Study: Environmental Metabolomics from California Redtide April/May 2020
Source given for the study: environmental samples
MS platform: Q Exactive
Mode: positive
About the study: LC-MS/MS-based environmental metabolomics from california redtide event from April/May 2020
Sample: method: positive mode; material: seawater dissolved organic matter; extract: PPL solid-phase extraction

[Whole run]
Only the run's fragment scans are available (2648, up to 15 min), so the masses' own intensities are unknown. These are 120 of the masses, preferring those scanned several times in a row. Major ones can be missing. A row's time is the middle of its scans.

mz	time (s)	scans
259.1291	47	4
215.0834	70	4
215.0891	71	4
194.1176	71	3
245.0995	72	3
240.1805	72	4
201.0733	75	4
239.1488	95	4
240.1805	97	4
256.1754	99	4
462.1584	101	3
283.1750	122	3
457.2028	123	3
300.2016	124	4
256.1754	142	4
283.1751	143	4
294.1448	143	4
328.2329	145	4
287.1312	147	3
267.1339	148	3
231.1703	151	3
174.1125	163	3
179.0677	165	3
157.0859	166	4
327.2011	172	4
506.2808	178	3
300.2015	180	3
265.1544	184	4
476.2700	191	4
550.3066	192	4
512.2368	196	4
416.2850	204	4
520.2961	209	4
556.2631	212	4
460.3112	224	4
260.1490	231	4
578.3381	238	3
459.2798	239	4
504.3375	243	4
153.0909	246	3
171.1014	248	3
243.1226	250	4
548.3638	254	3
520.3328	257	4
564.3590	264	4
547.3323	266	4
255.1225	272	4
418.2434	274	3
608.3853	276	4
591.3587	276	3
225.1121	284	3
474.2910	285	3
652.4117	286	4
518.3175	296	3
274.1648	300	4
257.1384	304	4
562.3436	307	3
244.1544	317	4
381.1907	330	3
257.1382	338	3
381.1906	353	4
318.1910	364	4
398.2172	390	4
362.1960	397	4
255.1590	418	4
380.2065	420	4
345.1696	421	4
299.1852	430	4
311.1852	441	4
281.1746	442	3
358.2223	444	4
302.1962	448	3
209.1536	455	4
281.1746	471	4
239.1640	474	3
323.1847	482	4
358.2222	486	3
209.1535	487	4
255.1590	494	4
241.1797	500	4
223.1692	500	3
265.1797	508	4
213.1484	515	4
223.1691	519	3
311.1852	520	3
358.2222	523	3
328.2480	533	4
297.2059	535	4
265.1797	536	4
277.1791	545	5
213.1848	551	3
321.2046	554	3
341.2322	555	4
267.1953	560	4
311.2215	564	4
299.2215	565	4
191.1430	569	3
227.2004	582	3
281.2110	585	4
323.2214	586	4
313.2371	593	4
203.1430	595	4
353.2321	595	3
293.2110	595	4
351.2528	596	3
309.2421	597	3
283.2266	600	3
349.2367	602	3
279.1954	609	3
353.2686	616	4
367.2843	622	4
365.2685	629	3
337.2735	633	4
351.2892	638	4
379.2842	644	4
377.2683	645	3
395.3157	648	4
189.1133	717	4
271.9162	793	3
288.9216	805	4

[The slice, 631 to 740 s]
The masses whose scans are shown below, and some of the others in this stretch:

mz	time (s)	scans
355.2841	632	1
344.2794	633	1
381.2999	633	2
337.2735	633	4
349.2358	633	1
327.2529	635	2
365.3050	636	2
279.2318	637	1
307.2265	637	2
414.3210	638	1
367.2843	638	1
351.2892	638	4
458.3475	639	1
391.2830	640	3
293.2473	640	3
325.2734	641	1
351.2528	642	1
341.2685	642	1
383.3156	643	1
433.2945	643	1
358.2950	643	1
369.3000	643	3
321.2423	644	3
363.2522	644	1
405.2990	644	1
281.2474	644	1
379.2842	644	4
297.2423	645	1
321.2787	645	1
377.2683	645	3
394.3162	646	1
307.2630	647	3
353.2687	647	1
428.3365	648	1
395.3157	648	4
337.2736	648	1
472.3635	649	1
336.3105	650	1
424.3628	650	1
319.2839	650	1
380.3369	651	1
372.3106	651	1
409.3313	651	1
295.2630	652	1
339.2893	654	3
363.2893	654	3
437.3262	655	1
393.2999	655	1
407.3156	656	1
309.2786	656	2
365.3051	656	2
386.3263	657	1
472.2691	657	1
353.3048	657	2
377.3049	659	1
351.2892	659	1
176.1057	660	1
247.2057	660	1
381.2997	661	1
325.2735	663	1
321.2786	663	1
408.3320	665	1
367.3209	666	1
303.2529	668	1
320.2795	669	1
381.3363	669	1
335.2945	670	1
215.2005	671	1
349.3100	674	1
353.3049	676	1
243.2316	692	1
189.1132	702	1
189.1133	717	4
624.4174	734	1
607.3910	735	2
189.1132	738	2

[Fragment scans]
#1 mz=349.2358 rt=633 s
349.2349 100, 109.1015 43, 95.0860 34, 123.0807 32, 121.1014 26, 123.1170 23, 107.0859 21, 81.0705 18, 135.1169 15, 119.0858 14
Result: By mass alone: 123.1170 C9H15+, 119.0858 C9H11+, 109.1015 C8H13+, 107.0859 C8H11+, 95.0860 C7H11+, 81.0705 C6H9+.

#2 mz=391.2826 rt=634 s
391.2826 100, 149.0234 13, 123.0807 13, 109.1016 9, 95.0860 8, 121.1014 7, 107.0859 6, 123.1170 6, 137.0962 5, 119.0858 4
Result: By mass alone: 149.0234 C8H5O3+, 123.1170 C9H15+, 119.0858 C9H11+, 109.1016 C8H13+, 107.0859 C8H11+, 95.0860 C7H11+. Candidate ion formulas, none certain: C22H40NaO4+ 0.10.

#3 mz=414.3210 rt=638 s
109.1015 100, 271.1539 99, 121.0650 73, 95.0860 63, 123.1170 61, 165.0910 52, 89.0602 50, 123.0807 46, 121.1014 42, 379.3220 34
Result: Ion formula C23H44NO5+; adduct and structure open.
Fragment ions: m/z 271.1539 C14H23O5+ (loss of C9H21N); m/z 165.0910 C10H13O2+; m/z 123.1170 C9H15+; m/z 121.0650 C8H9O+; m/z 109.1015 C8H13+; m/z 95.0860 C7H11+

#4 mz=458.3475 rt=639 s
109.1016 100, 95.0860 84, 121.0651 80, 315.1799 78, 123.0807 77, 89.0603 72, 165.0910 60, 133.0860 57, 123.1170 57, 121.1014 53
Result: Tentative composition C25H48NO6+.
Fragment ions: m/z 165.0910 C10H13O2+; m/z 123.1170 C9H15+; m/z 121.0651 C8H9O+; m/z 109.1016 C8H13+; m/z 95.0860 C7H11+

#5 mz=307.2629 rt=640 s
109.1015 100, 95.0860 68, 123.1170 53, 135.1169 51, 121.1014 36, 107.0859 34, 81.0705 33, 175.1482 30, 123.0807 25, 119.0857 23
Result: Ion formula C20H35O2+; adduct and structure open.
Fragment ions: m/z 175.1482 C13H19+ (loss of C7H16O2); m/z 123.1170 C9H15+ (loss of C11H20O2); m/z 119.0857 C9H11+ (loss of C11H24O2); m/z 109.1015 C8H13+ (loss of C12H22O2); m/z 107.0859 C8H11+; m/z 95.0860 C7H11+; m/z 81.0705 C6H9+

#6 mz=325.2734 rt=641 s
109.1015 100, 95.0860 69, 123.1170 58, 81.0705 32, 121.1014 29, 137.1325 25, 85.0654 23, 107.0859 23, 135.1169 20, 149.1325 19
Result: Level 3: related to FA 20:2, with +O (+15.9949 Da). Likely C20H36O3, observed as [M+H]+. Likely change: an extra oxygen (hydroxylated or oxidized form). The formula is firmer than the structure.
Fragment ions: m/z 149.1325 C11H17+ (loss of C9H20O3); m/z 137.1325 C10H17+ (loss of C10H20O3); m/z 123.1170 C9H15+; m/z 109.1015 C8H13+; m/z 107.0859 C8H11+; m/z 95.0860 C7H11+; m/z 85.0654 C5H9O+; m/z 81.0705 C6H9+

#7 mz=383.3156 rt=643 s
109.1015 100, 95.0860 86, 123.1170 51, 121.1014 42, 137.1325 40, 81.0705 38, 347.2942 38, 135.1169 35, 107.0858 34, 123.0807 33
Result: Ion formula C23H43O4+; adduct and structure open.
Fragment ions: m/z 137.1325 C10H17+; m/z 123.1170 C9H15+; m/z 109.1015 C8H13+; m/z 107.0858 C8H11+; m/z 95.0860 C7H11+; m/z 81.0705 C6H9+

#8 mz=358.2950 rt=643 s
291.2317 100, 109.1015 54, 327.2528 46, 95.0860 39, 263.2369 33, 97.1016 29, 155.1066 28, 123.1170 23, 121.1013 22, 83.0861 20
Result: Tentatively the lipid FA 19:2;O2 methyl ester (C20H36O4, [M+NH4]+).
Fragment ions: m/z 291.2317 C19H31O2+; m/z 263.2369 C18H31O+; m/z 155.1066 C9H15O2+; m/z 123.1170 C9H15+; m/z 109.1015 C8H13+; m/z 97.1016 C7H13+; m/z 95.0860 C7H11+; m/z 83.0861 C6H11+

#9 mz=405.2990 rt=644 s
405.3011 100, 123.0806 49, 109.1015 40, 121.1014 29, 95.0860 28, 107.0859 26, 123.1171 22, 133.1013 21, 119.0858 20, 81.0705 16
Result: Ion C25H41O4+; neutral C25H40O4, RDBE 6; structure open.
Fragment ions: m/z 405.3011 C25H41O4+ (precursor); m/z 123.1171 C9H15+; m/z 119.0858 C9H11+; m/z 109.1015 C8H13+; m/z 107.0859 C8H11+; m/z 95.0860 C7H11+; m/z 81.0705 C6H9+

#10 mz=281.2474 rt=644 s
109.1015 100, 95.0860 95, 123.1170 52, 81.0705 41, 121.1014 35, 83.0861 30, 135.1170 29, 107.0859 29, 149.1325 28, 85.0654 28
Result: Ion formula C18H33O2+; adduct and structure open. Class: Fatty Acyls.
Fragment ions: m/z 149.1325 C11H17+ (loss of C7H16O2); m/z 123.1170 C9H15+ (loss of C9H18O2); m/z 109.1015 C8H13+ (loss of C10H20O2); m/z 107.0859 C8H11+ (loss of C10H22O2); m/z 95.0860 C7H11+ (loss of C11H22O2); m/z 85.0654 C5H9O+ (loss of C13H24O); m/z 83.0861 C6H11+ (loss of C12H22O2); m/z 81.0705 C6H9+

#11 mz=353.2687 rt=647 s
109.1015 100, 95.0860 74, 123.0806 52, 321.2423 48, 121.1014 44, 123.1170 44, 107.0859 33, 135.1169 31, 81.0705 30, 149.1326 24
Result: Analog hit: FA 20:2 | [M+H]+ | delta +43.9898 | +CO2. Formula C21H36O4, [M+H]+. Treat the relationship as a lead only.
Fragment ions: m/z 149.1326 C11H17+; m/z 123.1170 C9H15+; m/z 109.1015 C8H13+; m/z 107.0859 C8H11+; m/z 95.0860 C7H11+; m/z 81.0705 C6H9+

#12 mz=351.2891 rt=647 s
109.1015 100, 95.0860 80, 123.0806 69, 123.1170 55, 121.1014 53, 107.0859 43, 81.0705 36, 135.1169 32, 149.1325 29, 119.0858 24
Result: Level 3: related to FA 18:2;O, with +C4H6 (+54.0470 Da). Ion C22H39O3+, neutral C22H38O3. The formula is firmer than the structure.
Fragment ions: m/z 149.1325 C11H17+; m/z 123.1170 C9H15+; m/z 119.0858 C9H11+; m/z 109.1015 C8H13+; m/z 107.0859 C8H11+; m/z 95.0860 C7H11+; m/z 81.0705 C6H9+

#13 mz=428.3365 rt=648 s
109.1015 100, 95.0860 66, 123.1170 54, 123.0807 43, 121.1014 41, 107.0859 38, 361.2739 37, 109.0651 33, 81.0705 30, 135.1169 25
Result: Level 3: related to the [M+H]+ ion of a known compound, CCCCCCCCCCCCCCC(=O)NC(CCC(=O)O)C(=O)O, with +C4H8 (+56.0626 Da). So [M+H]+ of C24H45NO5. Treat the relationship as a lead only.
Fragment ions: m/z 123.1170 C9H15+; m/z 109.1015 C8H13+; m/z 109.0651 C7H9O+; m/z 107.0859 C8H11+; m/z 95.0860 C7H11+; m/z 81.0705 C6H9+

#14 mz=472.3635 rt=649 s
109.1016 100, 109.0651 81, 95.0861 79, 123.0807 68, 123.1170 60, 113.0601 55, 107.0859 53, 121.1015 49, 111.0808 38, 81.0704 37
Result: Ion formula C26H50NO6+; adduct and structure open.
Fragment ions: m/z 123.1170 C9H15+; m/z 113.0601 C6H9O2+; m/z 111.0808 C7H11O+; m/z 109.1016 C8H13+; m/z 109.0651 C7H9O+; m/z 107.0859 C8H11+; m/z 95.0861 C7H11+; m/z 81.0704 C6H9+

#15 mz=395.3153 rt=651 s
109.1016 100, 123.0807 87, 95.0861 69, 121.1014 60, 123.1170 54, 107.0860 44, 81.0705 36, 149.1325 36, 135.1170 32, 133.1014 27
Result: Ion formula C24H43O4+; adduct and structure open.
Fragment ions: m/z 149.1325 C11H17+; m/z 123.1170 C9H15+; m/z 109.1016 C8H13+; m/z 107.0860 C8H11+; m/z 95.0861 C7H11+; m/z 81.0705 C6H9+

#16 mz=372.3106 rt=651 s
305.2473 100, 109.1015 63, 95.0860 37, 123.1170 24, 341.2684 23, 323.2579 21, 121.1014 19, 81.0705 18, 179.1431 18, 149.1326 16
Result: Ion C21H42NO4+, likely [M+NH4]+ of C21H38O4; structure open.
Fragment ions: m/z 323.2579 C20H35O3+; m/z 179.1431 C12H19O+; m/z 149.1326 C11H17+; m/z 123.1170 C9H15+; m/z 109.1015 C8H13+; m/z 95.0860 C7H11+; m/z 81.0705 C6H9+

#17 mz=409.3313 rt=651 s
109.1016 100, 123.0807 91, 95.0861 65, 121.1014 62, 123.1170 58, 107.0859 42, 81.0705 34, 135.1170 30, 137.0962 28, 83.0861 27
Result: Ion formula C25H45O4+; adduct and structure open.
Fragment ions: m/z 123.1170 C9H15+; m/z 109.1016 C8H13+; m/z 107.0859 C8H11+; m/z 95.0861 C7H11+; m/z 83.0861 C6H11+; m/z 81.0705 C6H9+

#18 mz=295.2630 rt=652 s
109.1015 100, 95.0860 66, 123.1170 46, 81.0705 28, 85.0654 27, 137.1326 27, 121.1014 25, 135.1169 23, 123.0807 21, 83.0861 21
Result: Ion C19H35O2+, likely [M+H]+ of C19H34O2; structure open.
Fragment ions: m/z 137.1326 C10H17+ (loss of C9H18O2); m/z 123.1170 C9H15+ (loss of C10H20O2); m/z 109.1015 C8H13+ (loss of C11H22O2); m/z 95.0860 C7H11+; m/z 85.0654 C5H9O+; m/z 83.0861 C6H11+; m/z 81.0705 C6H9+

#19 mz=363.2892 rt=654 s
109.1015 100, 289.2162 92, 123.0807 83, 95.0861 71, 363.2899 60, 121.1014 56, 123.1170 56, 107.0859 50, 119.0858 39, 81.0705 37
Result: Ion formula C23H39O3+; adduct and structure open.
Fragment ions: m/z 363.2899 C23H39O3+ (precursor); m/z 289.2162 C19H29O2+ (loss of C4H10O); m/z 123.1170 C9H15+; m/z 119.0858 C9H11+; m/z 109.1015 C8H13+; m/z 107.0859 C8H11+; m/z 95.0861 C7H11+; m/z 81.0705 C6H9+

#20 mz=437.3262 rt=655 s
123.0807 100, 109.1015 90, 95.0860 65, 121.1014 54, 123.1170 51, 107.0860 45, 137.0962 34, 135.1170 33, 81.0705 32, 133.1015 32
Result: Tentative composition C26H45O5+. This ion alone may not settle the call.
Fragment ions: m/z 123.1170 C9H15+; m/z 109.1015 C8H13+; m/z 107.0860 C8H11+; m/z 95.0860 C7H11+; m/z 81.0705 C6H9+

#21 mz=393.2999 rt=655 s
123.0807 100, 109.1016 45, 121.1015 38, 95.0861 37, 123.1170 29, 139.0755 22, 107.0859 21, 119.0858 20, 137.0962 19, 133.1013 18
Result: Ion formula C24H41O4+; adduct and structure open.
Fragment ions: m/z 139.0755 C8H11O2+; m/z 123.1170 C9H15+; m/z 119.0858 C9H11+; m/z 109.1016 C8H13+; m/z 107.0859 C8H11+; m/z 95.0861 C7H11+

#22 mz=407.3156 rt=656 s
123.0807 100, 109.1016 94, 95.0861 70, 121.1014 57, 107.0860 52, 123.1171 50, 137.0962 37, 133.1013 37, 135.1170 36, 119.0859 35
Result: Ion formula C25H43O4+; adduct and structure open.
Fragment ions: m/z 123.1171 C9H15+; m/z 119.0859 C9H11+; m/z 109.1016 C8H13+; m/z 107.0860 C8H11+; m/z 95.0861 C7H11+

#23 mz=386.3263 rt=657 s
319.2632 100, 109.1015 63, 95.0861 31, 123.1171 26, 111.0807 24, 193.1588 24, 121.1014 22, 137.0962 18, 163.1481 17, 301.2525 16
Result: Ion formula C22H44NO4+; adduct and structure open.
Fragment ions: m/z 319.2632 C21H35O2+; m/z 301.2525 C21H33O+; m/z 193.1588 C13H21O+; m/z 163.1481 C12H19+; m/z 123.1171 C9H15+; m/z 111.0807 C7H11O+; m/z 109.1015 C8H13+; m/z 95.0861 C7H11+

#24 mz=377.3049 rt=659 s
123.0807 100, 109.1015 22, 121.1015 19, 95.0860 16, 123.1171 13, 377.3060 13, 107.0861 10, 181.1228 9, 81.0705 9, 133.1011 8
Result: Ion formula C24H41O3+; adduct and structure open.
Fragment ions: m/z 377.3060 C24H41O3+ (precursor); m/z 181.1228 C11H17O2+ (loss of C13H24O); m/z 123.1171 C9H15+; m/z 109.1015 C8H13+; m/z 107.0861 C8H11+; m/z 95.0860 C7H11+; m/z 81.0705 C6H9+

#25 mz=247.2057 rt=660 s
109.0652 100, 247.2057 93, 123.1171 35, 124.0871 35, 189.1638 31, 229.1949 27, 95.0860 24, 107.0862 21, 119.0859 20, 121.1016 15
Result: Ion formula C17H27O+; adduct and structure open.
Fragment ions: m/z 247.2057 C17H27O+ (precursor); m/z 229.1949 C17H25+ (loss of H2O); m/z 189.1638 C14H21+ (loss of C3H6O); m/z 123.1171 C9H15+ (loss of C8H12O); m/z 119.0859 C9H11+ (loss of C8H16O); m/z 109.0652 C7H9O+ (loss of C10H18); m/z 107.0862 C8H11+ (loss of C9H16O); m/z 95.0860 C7H11+ (loss of C10H16O)

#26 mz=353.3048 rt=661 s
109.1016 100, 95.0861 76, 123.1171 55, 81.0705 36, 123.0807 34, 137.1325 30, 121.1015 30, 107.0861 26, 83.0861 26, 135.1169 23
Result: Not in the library, but it fragments like FA 20:2 offset by +44.0262 = +C2H4O. That gives C22H40O3 ([M+H]+). The formula is firmer than the structure.
Fragment ions: m/z 137.1325 C10H17+; m/z 123.1171 C9H15+; m/z 109.1016 C8H13+; m/z 107.0861 C8H11+; m/z 95.0861 C7H11+; m/z 83.0861 C6H11+; m/z 81.0705 C6H9+

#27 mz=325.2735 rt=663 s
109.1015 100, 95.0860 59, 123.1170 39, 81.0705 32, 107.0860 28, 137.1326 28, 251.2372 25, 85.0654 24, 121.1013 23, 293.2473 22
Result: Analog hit: FA 20:2 | [M+H]+ | delta +15.9949 | +O. That gives C20H36O3 ([M+H]+). Suggests an extra oxygen (hydroxylated or oxidized form). The link is tentative.
Fragment ions: m/z 137.1326 C10H17+ (loss of C10H20O3); m/z 123.1170 C9H15+; m/z 109.1015 C8H13+; m/z 107.0860 C8H11+; m/z 95.0860 C7H11+; m/z 85.0654 C5H9O+; m/z 81.0705 C6H9+

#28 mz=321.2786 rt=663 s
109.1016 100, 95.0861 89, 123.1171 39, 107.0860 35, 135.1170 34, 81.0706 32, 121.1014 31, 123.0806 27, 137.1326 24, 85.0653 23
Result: Ion formula C21H37O2+; adduct and structure open.
Fragment ions: m/z 137.1326 C10H17+ (loss of C11H20O2); m/z 123.1171 C9H15+ (loss of C12H22O2); m/z 109.1016 C8H13+; m/z 107.0860 C8H11+; m/z 95.0861 C7H11+; m/z 85.0653 C5H9O+; m/z 81.0706 C6H9+

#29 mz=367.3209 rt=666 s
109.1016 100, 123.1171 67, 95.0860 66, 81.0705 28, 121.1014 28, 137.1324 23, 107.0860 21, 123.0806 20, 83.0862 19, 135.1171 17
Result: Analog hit: FA 20:2 | [M+H]+ | delta +58.0419 | +C3H6O. Formula C23H42O3, [M+H]+. The scaffold is a hypothesis.
Fragment ions: m/z 137.1324 C10H17+; m/z 123.1171 C9H15+; m/z 109.1016 C8H13+; m/z 107.0860 C8H11+; m/z 95.0860 C7H11+; m/z 83.0862 C6H11+; m/z 81.0705 C6H9+

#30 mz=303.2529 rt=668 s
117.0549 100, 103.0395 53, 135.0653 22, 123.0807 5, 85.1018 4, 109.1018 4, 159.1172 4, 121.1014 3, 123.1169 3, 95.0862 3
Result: Ion C17H35O4+, likely [M+H]+ of C17H34O4; structure open.
Fragment ions: m/z 117.0549 C5H9O3+ (loss of C12H26O); m/z 103.0395 C4H7O3+; m/z 85.1018 C6H13+

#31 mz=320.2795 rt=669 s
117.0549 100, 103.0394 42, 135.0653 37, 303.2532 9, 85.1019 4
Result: Elutes with scan 30, and together they fit one molecule, C17H34O4, as [M+H]+ there and [M+NH4]+ here. Tentatively methyl 2-(2-dodecoxyethoxy)acetate, CCCCCCCCCCCCOCCOCC(=O)OC or a related isomer (C17H34O4, [M+NH4]+).
Ranked candidates for C17H34O4 [M+NH4]+: methyl 2-(2-dodecoxyethoxy)acetate, CCCCCCCCCCCCOCCOCC(=O)OC 0.42; not listed 0.58
Fragment ions: m/z 303.2532 C17H35O4+ (loss of NH3); m/z 117.0549 C5H9O3+; m/z 103.0394 C4H7O3+

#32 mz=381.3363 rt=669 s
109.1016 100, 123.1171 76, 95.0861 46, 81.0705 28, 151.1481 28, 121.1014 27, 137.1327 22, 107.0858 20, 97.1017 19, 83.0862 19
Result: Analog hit: FA 18:2;O | [M+H]+ | delta +84.0939 | +C6H12. Ion C24H45O3+, neutral C24H44O3. Treat the relationship as a lead only.
Fragment ions: m/z 151.1481 C11H19+; m/z 137.1327 C10H17+; m/z 123.1171 C9H15+; m/z 109.1016 C8H13+; m/z 107.0858 C8H11+; m/z 97.1017 C7H13+; m/z 95.0861 C7H11+; m/z 83.0862 C6H11+; m/z 81.0705 C6H9+

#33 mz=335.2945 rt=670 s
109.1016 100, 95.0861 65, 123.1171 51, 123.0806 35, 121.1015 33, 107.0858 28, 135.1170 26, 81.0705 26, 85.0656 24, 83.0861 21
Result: Ion formula C22H39O2+; adduct and structure open.
Fragment ions: m/z 123.1171 C9H15+; m/z 109.1016 C8H13+; m/z 107.0858 C8H11+; m/z 95.0861 C7H11+; m/z 85.0656 C5H9O+; m/z 83.0861 C6H11+; m/z 81.0705 C6H9+

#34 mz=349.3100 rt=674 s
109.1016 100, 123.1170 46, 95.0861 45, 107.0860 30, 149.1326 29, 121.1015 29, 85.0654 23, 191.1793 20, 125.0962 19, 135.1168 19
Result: Ion formula C23H41O2+; adduct and structure open.
Fragment ions: m/z 191.1793 C14H23+ (loss of C9H18O2); m/z 149.1326 C11H17+; m/z 125.0962 C8H13O+; m/z 123.1170 C9H15+; m/z 109.1016 C8H13+; m/z 107.0860 C8H11+; m/z 95.0861 C7H11+; m/z 85.0654 C5H9O+

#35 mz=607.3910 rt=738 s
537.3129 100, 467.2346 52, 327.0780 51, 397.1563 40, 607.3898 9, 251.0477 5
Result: Ion C38H56O4P+, likely [M+H]+ of C38H55O4P; structure open. Class: Organic phosphoric acids and derivatives.
Ranked candidates for C38H55O4P [M+H]+: CCC(C)(C)c1ccc(OP(=O)(Oc2ccccc2)Oc2ccc(C(C)(C)CC)cc2C(C)(C)CC)c(C(C)(C)CC)c1 (in silico) 0.11; CCC(C)(C)c1ccc(OP(=O)(Oc2ccc(C(C)(C)CC)cc2)Oc2ccc(C(C)(C)CC)cc2C(C)(C)CC)cc1 (in silico) 0.05; not listed 0.84
Fragment ions: m/z 607.3898 C38H56O4P+ (precursor); m/z 537.3129 C33H46O4P+ (loss of C5H10); m/z 467.2346 C28H36O4P+ (loss of C10H20); m/z 397.1563 C23H26O4P+; m/z 327.0780 C18H16O4P+; m/z 251.0477 C12H12O4P+

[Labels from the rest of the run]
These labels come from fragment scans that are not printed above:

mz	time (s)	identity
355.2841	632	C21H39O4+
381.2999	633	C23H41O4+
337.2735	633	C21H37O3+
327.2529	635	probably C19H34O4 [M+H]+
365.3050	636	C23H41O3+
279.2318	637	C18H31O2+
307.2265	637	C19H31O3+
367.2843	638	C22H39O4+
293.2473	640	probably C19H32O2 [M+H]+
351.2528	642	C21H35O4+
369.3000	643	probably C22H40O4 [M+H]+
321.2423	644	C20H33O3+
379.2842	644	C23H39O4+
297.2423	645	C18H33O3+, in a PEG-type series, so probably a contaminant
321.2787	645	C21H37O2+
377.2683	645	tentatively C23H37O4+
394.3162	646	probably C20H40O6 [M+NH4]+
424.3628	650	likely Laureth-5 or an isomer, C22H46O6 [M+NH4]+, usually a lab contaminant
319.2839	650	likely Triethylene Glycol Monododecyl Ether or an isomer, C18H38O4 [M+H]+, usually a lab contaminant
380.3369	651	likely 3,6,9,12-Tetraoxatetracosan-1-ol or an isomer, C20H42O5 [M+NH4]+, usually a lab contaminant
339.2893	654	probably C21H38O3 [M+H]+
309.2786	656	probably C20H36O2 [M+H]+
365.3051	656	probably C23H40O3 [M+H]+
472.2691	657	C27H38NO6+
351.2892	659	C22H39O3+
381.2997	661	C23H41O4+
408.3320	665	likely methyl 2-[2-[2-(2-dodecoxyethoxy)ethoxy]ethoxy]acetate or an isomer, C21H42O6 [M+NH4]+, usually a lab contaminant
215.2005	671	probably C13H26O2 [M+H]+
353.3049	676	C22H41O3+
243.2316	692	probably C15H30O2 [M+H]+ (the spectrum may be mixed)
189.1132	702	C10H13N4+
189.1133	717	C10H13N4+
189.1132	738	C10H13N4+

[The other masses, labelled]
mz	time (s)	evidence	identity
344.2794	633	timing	probably [M+NH4]+ of the molecule that gives 327.2529 (C19H34O4)
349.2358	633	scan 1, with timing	probably [M+Na]+ of the molecule that gives 327.2529 (C19H34O4)
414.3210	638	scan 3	C23H44NO5+
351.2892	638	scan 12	C22H39O3+
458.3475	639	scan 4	tentatively C25H48NO6+
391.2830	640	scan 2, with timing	probably [M+Na]+ of the molecule that gives 369.3000 (C22H40O4)
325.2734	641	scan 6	probably C20H36O3 [M+H]+
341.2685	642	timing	probably [M+H]+ of the molecule that gives 358.2950 (tentatively FA 19:2;O2 methyl ester)
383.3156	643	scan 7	C23H43O4+
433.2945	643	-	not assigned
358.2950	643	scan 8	tentatively FA 19:2;O2 methyl ester, C20H36O4 [M+NH4]+
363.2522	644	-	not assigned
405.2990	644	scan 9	C25H41O4+
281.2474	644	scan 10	C18H33O2+
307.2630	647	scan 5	C20H35O2+
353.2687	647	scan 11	probably C21H36O4 [M+H]+
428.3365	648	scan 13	probably C24H45NO5 [M+H]+
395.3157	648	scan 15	C24H43O4+
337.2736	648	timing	probably [M+H-H2O]+ of the molecule that gives 372.3106 (C21H38O4)
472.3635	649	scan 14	C26H50NO6+
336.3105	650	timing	probably [M+NH4]+ of the molecule that gives 319.2839 (likely Triethylene Glycol Monododecyl Ether or an isomer), usually a lab contaminant
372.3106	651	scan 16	probably C21H38O4 [M+NH4]+
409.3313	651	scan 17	C25H45O4+
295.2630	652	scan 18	probably C19H34O2 [M+H]+
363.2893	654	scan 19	C23H39O3+
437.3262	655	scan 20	tentatively C26H45O5+
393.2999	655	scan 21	C24H41O4+
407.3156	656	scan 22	C25H43O4+
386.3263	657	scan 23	C22H44NO4+
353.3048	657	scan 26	probably C22H40O3 [M+H]+
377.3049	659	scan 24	C24H41O3+
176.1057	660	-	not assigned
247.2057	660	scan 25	C17H27O+
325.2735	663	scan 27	probably C20H36O3 [M+H]+
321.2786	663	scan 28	C21H37O2+
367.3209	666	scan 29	probably C23H42O3 [M+H]+
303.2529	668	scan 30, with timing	probably [M+H]+ of the molecule that gives 320.2795 (tentatively methyl 2-(2-dodecoxyethoxy)acetate or an isomer), usually a lab contaminant
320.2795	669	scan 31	tentatively methyl 2-(2-dodecoxyethoxy)acetate or an isomer, C17H34O4 [M+NH4]+, usually a lab contaminant
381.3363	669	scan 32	probably C24H44O3 [M+H]+
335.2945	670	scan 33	C22H39O2+
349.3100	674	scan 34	C23H41O2+
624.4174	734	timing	probably [M+NH4]+ of the molecule that gives 607.3910 (C38H55O4P)
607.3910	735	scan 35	probably C38H55O4P [M+H]+

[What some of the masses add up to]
- At 635 s, 3 masses probably come from one molecule, C19H34O4: 327.2529 [M+H]+, 349.2358 [M+Na]+ and 344.2794 [M+NH4]+.
- At 643 s, 2 masses probably come from one molecule, tentatively FA 19:2;O2 methyl ester (C20H36O4): 358.2950 [M+NH4]+ and 341.2685 [M+H]+.
- At 643 s, 2 masses probably come from one molecule, C22H40O4: 369.3000 [M+H]+ and 391.2830 [M+Na]+.
- At 650 s, 2 masses probably come from one molecule, likely Triethylene Glycol Monododecyl Ether or an isomer (C18H38O4), usually a lab contaminant: 319.2839 [M+H]+ and 336.3105 [M+NH4]+.
- At 651 s, 2 masses probably come from one molecule, C21H38O4: 372.3106 [M+NH4]+ and 337.2736 [M+H-H2O]+.
- At 669 s, 2 masses probably come from one molecule, tentatively methyl 2-(2-dodecoxyethoxy)acetate or an isomer (C17H34O4), usually a lab contaminant: 320.2795 [M+NH4]+ and 303.2529 [M+H]+.
- At 735 s, 2 masses probably come from one molecule, C38H55O4P: 607.3910 [M+H]+ and 624.4174 [M+NH4]+.